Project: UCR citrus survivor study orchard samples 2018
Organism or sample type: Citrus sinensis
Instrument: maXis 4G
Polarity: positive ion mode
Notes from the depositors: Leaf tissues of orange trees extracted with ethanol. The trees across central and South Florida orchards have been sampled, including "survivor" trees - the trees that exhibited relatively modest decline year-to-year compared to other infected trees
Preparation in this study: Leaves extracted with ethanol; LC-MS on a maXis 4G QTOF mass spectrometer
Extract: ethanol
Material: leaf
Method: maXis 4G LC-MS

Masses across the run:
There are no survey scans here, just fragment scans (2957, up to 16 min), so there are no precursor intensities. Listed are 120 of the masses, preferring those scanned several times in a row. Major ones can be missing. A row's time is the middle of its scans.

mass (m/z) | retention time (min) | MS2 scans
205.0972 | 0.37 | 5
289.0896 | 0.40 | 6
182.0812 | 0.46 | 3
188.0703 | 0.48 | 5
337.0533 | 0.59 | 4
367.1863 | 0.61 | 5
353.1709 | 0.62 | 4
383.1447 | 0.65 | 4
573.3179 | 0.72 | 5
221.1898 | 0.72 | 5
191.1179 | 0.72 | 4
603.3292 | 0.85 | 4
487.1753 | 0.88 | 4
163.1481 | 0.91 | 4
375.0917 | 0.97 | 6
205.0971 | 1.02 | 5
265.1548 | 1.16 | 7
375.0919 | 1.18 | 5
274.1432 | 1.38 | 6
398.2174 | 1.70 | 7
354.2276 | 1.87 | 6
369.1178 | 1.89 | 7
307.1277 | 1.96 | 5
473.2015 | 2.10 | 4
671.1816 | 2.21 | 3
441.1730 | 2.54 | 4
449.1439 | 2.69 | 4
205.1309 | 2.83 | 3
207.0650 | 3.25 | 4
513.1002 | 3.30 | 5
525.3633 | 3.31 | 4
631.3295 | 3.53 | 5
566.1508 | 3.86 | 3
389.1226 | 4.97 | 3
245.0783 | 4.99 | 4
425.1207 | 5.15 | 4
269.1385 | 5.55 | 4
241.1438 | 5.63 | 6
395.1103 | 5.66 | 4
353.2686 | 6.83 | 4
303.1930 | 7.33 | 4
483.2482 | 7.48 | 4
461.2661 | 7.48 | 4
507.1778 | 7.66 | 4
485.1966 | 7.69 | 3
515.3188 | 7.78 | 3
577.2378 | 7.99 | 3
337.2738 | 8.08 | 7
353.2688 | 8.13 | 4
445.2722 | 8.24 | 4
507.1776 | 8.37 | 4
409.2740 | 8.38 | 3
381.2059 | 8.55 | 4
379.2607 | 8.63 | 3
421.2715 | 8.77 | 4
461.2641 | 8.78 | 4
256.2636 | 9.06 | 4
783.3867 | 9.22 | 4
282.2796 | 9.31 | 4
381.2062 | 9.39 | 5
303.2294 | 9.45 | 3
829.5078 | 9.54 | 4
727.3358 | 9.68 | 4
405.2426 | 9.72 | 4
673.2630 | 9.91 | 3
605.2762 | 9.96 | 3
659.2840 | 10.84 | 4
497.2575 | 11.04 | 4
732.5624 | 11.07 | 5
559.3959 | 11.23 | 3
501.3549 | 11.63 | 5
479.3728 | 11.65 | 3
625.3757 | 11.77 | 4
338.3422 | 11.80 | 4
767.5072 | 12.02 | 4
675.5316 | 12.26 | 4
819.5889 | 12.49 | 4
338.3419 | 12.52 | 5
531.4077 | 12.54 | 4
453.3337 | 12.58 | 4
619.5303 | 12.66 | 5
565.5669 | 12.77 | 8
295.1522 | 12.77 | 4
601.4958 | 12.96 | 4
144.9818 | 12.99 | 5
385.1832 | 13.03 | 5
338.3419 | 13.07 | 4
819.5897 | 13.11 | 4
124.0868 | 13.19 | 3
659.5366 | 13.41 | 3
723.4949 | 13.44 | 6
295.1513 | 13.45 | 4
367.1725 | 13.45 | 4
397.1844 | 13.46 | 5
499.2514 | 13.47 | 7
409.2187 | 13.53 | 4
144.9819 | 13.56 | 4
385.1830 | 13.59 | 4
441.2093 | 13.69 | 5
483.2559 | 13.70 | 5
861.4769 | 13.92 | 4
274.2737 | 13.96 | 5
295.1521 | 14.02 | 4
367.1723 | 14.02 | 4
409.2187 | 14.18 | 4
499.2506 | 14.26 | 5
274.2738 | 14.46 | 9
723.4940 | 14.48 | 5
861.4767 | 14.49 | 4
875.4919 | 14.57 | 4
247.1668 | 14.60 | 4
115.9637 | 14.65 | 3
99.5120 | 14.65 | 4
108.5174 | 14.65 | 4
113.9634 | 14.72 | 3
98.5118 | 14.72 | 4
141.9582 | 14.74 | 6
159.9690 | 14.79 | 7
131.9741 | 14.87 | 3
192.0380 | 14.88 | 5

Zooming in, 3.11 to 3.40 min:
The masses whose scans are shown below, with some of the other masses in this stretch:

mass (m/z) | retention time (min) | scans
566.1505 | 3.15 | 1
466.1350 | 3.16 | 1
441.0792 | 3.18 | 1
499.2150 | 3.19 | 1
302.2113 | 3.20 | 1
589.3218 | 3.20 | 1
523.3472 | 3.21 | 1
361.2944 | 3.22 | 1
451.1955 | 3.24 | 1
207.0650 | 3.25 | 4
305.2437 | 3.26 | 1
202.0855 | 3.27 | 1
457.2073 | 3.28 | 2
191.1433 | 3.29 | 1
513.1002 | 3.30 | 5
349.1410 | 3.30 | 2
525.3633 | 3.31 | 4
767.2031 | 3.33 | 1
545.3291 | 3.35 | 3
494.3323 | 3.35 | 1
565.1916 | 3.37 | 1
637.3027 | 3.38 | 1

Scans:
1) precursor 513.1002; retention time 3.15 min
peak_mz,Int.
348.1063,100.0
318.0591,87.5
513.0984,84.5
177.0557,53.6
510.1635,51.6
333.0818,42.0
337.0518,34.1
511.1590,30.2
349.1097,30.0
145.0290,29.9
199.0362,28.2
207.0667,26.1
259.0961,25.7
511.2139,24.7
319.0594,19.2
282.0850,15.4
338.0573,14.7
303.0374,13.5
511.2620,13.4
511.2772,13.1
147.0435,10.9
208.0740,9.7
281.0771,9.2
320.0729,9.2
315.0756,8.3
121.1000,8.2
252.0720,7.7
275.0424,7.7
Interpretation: Composition C23H22NaO12+; not identified further. A better scan would help confirm this.

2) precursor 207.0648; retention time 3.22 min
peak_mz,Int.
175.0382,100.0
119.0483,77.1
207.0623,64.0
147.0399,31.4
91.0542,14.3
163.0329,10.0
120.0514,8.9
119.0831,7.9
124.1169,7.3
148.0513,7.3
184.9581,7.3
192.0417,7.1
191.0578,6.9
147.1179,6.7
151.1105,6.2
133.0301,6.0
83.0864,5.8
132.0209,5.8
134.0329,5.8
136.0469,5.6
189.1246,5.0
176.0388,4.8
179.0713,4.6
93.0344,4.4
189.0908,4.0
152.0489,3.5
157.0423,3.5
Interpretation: Losses from the precursor: CH4O to 175.0382. Small ions: 91.0542 C7H7+. No formula scored well. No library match.

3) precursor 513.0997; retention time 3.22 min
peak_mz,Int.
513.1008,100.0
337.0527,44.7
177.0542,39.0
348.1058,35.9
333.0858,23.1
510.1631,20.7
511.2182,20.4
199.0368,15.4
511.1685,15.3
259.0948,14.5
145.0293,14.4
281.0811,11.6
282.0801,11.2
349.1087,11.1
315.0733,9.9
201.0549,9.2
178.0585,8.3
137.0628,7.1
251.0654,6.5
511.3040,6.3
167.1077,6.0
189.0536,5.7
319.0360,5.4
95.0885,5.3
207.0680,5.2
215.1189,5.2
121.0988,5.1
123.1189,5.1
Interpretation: Composition C23H22NaO12+; not identified further.

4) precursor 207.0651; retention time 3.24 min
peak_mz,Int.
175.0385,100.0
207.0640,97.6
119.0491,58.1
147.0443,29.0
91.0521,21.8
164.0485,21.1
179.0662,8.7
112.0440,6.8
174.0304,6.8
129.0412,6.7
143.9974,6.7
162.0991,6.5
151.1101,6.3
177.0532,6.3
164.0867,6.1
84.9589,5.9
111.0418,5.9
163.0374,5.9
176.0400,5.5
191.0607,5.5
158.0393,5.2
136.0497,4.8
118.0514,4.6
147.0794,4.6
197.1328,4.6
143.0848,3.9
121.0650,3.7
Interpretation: Tentatively Sinapic acid, COc1cc(C=CC(=O)O)cc(OC)c1O (C11H12O5, [M+H-H2O]+). A better scan would help confirm this. Estimated probability 0.55.
Ranked candidates for C11H12O5 [M+H-H2O]+:
- Sinapic acid, COc1cc(C=CC(=O)O)cc(OC)c1O (0.55)
- not listed (0.45)
Assigned peaks:
- 119.0491 = C8H7O+ loss of C3H4O3
- 147.0443 = C9H7O2+ loss of C2H4O2
- 175.0385 = C10H7O3+ loss of CH4O
- 177.0532 = C10H9O3+ loss of CH2O
- 207.0640 = precursor

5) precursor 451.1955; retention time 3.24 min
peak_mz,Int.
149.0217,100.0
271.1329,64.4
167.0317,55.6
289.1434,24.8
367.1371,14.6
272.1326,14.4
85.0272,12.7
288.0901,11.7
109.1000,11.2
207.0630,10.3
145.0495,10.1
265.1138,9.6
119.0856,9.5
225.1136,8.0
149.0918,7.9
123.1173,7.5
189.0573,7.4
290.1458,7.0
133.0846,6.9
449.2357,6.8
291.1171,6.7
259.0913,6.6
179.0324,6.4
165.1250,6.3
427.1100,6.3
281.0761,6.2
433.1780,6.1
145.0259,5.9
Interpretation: Composition C23H31O9+; not identified further. A better scan would help confirm this. Some main peaks are unassigned, so the spectrum may be mixed.

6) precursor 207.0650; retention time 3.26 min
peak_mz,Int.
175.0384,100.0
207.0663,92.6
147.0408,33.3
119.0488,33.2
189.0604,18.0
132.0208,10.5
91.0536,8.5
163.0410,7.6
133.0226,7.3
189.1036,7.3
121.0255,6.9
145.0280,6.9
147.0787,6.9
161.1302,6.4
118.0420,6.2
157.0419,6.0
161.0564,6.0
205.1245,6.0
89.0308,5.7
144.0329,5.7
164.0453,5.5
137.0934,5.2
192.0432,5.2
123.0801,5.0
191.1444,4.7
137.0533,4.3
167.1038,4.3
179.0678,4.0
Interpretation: Losses from the precursor: CH4O to 175.0384. Small ions: 91.0536 C7H7+. No formula scored well. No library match.

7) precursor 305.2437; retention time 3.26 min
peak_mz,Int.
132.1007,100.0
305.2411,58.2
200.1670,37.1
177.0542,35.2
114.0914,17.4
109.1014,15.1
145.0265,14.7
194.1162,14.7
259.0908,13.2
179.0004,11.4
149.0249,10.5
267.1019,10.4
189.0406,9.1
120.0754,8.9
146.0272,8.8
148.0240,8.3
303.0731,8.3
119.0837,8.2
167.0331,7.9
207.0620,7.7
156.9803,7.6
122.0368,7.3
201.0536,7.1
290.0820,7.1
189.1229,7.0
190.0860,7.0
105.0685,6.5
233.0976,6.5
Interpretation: Composition C15H33N2O4+; not identified further. A better scan would help confirm this.

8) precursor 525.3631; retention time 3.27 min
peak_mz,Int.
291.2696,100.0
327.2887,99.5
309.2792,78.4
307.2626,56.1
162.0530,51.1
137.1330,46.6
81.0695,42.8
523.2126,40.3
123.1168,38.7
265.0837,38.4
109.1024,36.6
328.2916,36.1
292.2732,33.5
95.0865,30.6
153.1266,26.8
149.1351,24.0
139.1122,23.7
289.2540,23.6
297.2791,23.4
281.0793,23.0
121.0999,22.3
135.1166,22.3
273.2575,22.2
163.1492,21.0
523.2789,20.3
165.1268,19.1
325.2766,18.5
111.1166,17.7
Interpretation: Small ions: 165.1268 C11H17O+, 135.1166 C10H15+, 123.1168 C9H15+, 111.1166 C8H15+, 81.0695 C6H9+. No formula scored well. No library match.

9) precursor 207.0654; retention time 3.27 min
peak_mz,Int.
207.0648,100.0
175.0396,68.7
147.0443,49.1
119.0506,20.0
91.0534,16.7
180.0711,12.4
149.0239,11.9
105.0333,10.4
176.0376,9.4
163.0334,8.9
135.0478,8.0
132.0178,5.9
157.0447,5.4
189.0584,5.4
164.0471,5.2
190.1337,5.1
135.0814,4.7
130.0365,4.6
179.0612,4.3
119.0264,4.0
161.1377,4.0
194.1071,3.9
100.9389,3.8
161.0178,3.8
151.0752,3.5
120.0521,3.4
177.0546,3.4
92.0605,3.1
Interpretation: Composition C11H11O4+; not identified further. A better scan would help confirm this.

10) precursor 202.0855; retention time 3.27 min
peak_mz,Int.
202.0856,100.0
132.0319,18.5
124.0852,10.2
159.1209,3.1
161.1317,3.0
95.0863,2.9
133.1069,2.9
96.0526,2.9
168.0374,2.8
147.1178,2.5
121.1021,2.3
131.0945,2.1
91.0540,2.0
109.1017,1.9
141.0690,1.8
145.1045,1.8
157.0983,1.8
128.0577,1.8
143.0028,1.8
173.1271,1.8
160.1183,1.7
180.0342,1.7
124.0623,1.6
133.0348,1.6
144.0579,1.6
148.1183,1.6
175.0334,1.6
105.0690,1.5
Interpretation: Tentatively Simazine, CCN=c1nc(Cl)[nH]c(=NCC)[nH]1 (C7H12ClN5, [M+H]+).

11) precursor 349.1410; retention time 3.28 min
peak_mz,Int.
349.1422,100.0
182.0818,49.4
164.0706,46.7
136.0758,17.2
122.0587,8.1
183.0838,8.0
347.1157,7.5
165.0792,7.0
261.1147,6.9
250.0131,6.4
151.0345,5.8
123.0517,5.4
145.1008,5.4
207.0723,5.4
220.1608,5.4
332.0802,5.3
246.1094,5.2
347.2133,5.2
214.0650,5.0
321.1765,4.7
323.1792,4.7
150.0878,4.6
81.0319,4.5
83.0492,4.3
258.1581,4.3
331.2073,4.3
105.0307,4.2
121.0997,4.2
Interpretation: Small ions: 145.1008 C11H13+, 136.0758 C8H10NO+, 83.0492 C5H7O+. Possible markers: 136.0758 (tyrosine immonium). No formula scored well. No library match.

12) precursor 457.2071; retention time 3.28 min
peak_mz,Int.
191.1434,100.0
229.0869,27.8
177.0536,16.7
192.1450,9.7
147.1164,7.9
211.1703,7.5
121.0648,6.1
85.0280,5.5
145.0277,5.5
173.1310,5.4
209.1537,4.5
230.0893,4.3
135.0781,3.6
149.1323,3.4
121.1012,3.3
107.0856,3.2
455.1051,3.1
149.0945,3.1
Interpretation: C22H33O10+; most likely C22H32O10 as [M+H]+. No structure assigned. Estimated probability 0.84.
Ranked candidates for C22H32O10 [M+H]+:
- CC1=CC(=O)CC(C)(C)C1C=CC(C)OC1OC(COC(=O)CC(=O)O)C(O)C(O)C1O (in silico) (0.15)
- not listed (0.85)
Assigned peaks:
- 85.0280 = C4H5O2+
- 121.0648 = C8H9O+
- 145.0277 = C9H5O2+
- 147.1164 = C11H15+
- 173.1310 = C13H17+
- 177.0536 = C10H9O3+
- 191.1434 = C13H19O+
- 209.1537 = C13H21O2+

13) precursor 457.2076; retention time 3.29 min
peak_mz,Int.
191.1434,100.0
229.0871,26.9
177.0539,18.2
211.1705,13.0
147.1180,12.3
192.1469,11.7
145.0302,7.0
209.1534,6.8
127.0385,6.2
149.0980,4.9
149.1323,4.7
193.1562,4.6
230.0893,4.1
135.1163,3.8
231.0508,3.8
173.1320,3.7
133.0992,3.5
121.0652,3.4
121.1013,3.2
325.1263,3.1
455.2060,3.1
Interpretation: Ion formula probably C22H33O10+. A better scan would help confirm this. Estimated probability 0.73.
Assigned peaks:
- 127.0385 = C6H7O3+
- 149.1323 = C11H17+
- 177.0539 = C10H9O3+
- 191.1434 = C13H19O+
- 209.1534 = C13H21O2+

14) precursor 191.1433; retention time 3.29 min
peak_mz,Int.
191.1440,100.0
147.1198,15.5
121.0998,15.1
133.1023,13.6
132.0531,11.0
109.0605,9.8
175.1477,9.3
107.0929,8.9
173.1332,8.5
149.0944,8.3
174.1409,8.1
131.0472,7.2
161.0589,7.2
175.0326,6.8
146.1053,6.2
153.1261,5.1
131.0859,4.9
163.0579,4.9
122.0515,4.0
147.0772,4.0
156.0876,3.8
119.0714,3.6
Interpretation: Losses from the precursor: H2O to 173.1332. Small ions: 131.0859 C10H11+. No formula scored well. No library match.

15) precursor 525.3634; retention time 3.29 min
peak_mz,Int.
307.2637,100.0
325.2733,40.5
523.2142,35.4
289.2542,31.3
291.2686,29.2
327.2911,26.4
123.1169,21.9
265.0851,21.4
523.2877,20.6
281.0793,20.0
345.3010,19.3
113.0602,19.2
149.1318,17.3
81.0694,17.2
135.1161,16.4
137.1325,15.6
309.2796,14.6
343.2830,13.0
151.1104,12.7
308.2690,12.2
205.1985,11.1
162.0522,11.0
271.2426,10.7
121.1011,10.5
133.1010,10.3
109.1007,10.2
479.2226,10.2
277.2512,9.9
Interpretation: Ion formula probably C26H53O10+. A better scan would help confirm this.

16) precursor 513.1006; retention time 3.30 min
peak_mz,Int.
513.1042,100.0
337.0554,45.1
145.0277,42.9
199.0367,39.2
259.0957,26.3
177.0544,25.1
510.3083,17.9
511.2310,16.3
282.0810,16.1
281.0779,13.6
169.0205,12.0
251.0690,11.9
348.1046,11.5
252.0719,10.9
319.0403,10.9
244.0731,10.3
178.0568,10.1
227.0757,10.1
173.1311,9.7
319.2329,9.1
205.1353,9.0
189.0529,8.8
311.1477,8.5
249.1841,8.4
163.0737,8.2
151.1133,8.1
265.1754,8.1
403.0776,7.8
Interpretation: No formula scored well. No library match.

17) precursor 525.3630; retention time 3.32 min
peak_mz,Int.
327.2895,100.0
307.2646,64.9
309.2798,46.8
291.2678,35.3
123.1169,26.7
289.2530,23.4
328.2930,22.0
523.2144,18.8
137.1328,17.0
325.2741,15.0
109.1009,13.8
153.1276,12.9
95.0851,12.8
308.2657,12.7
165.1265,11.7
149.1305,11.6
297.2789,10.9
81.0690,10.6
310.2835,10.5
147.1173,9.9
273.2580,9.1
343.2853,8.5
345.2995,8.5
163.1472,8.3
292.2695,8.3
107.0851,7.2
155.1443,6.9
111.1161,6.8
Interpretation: C26H53O10+; most likely C26H52O10 as [M+H]+. No structure assigned. Some main peaks are unassigned, so the spectrum may be mixed.

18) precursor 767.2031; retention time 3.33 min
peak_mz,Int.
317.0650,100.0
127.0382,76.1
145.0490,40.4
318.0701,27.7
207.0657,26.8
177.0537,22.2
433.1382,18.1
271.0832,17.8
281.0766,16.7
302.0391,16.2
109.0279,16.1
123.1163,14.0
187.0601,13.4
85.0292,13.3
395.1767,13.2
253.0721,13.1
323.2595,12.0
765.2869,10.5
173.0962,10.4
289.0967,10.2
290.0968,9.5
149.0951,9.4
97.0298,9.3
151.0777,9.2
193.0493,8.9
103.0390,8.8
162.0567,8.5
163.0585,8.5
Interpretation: Ion formula probably C34H39O20+. Estimated probability 0.88.
Assigned peaks:
- 103.0390 = C4H7O3+
- 109.0279 = C6H5O2+
- 123.1163 = C9H15+
- 127.0382 = C6H7O3+
- 145.0490 = C6H9O4+
- 149.0951 = C10H13O+
- 173.0962 = C12H13O+
- 177.0537 = C10H9O3+
- 187.0601 = C8H11O5+
- 193.0493 = C10H9O4+
- 317.0650 = C16H13O7+
- 395.1767 = C31H23+

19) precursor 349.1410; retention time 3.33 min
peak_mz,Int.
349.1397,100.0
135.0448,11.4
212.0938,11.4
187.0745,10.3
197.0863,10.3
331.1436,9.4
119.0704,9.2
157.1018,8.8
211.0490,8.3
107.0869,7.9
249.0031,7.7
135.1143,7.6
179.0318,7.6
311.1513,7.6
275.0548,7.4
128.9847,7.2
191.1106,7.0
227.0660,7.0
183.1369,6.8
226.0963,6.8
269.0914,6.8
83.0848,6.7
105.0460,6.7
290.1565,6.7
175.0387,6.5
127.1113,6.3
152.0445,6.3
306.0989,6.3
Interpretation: Ion formula probably C20H22NaO4+.

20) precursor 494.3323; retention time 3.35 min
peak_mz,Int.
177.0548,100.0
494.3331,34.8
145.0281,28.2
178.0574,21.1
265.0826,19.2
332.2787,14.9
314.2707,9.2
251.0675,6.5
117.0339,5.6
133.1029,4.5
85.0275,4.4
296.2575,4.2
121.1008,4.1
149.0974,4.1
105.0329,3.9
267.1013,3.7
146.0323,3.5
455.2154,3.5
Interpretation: C24H48NO9+; most likely C24H47NO9 as [M+H]+. No structure assigned. Estimated probability 0.81.
Ranked candidates for C24H47NO9 [M+H]+:
- CC(O)C(CCCCCCCCCC1CCC(O)C(CO)N1)OC1OC(CO)C(O)C(O)C1O (in silico) (0.12)
- OCC1NC(CCCCCCCCCCCCCOC2OC(CO)C(O)C(O)C2O)C(O)C1O (in silico) (0.04)
- NC(CO)C(CCCCCCCCCCCCCCC(=O)O)OC1OC(CO)C(O)C(O)C1O (0.04)
- not listed (0.80)
Assigned peaks:
- 85.0275 = C4H5O2+
- 117.0339 = C8H5O+
- 121.1008 = C9H13+
- 145.0281 = C9H5O2+
- 177.0548 = C10H9O3+
- 296.2575 = C18H34NO2+
- 332.2787 = C18H38NO4+
- 494.3331 = precursor

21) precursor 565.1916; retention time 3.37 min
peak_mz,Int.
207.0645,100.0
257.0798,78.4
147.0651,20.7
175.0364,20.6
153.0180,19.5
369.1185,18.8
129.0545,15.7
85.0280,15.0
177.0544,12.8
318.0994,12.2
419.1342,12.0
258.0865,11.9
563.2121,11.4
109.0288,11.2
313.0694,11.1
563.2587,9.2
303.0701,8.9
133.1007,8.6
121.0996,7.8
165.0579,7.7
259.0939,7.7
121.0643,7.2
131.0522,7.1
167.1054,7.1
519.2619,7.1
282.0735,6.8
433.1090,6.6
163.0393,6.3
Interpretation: C27H33O13+; most likely C27H32O13 as [M+H]+. No structure assigned. Estimated probability 0.91.
Ranked candidates for C27H32O13 [M+H]+:
- Pinocembrin 7-rhamnosylglucoside, CC1OC(OC2C(Oc3cc(O)c4c(c3)OC(c3ccccc3)CC4=O)OC(CO)C(O)C2O)C(O)C(O)C1O (0.08)
- CC1OC(OCC2OC(Oc3cc(O)c4c(c3)OC(c3ccccc3)CC4=O)C(O)C(O)C2O)C(O)C(O)C1O (0.03)
- not listed (0.89)
Assigned peaks:
- 85.0280 = C4H5O2+
- 109.0288 = C6H5O2+
- 121.0643 = C8H9O+
- 129.0545 = C6H9O3+
- 133.1007 = C10H13+
- 147.0651 = C6H11O4+
- 153.0180 = C7H5O4+
- 163.0393 = C9H7O3+
- 167.1054 = C10H15O2+
- 177.0544 = C10H9O3+
- 207.0645 = C11H11O4+
- 257.0798 = C15H13O4+
- 303.0701 = C12H15O9+
- 313.0694 = C17H13O6+
- 369.1185 = C17H21O9+
- 419.1342 = C21H23O9+

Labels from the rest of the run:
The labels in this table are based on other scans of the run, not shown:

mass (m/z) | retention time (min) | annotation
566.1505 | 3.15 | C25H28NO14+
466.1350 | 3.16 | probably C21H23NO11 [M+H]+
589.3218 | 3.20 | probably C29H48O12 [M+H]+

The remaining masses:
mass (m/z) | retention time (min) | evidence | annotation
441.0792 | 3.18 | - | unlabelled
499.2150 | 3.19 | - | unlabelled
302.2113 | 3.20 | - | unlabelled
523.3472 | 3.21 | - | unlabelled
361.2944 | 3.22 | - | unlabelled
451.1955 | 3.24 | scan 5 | probably C23H31O9+ (the spectrum may be mixed)
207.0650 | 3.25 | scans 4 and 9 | tentatively Sinapic acid, C11H12O5 [M+H-H2O]+
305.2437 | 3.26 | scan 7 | probably C15H33N2O4+
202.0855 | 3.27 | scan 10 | tentatively Simazine, C7H12ClN5 [M+H]+
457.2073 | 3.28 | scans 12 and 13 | probably C22H32O10 [M+H]+
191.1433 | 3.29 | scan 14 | unlabelled
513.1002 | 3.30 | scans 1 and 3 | probably C23H22NaO12+
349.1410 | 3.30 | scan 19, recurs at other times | tentatively C20H22NaO4+ (perhaps background, or a peak's tail)
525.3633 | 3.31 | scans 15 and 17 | probably C26H52O10 [M+H]+ (the spectrum may be mixed)
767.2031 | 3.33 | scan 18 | tentatively C34H39O20+
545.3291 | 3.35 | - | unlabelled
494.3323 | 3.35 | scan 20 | probably C24H47NO9 [M+H]+
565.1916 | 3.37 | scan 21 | probably C27H32O13 [M+H]+
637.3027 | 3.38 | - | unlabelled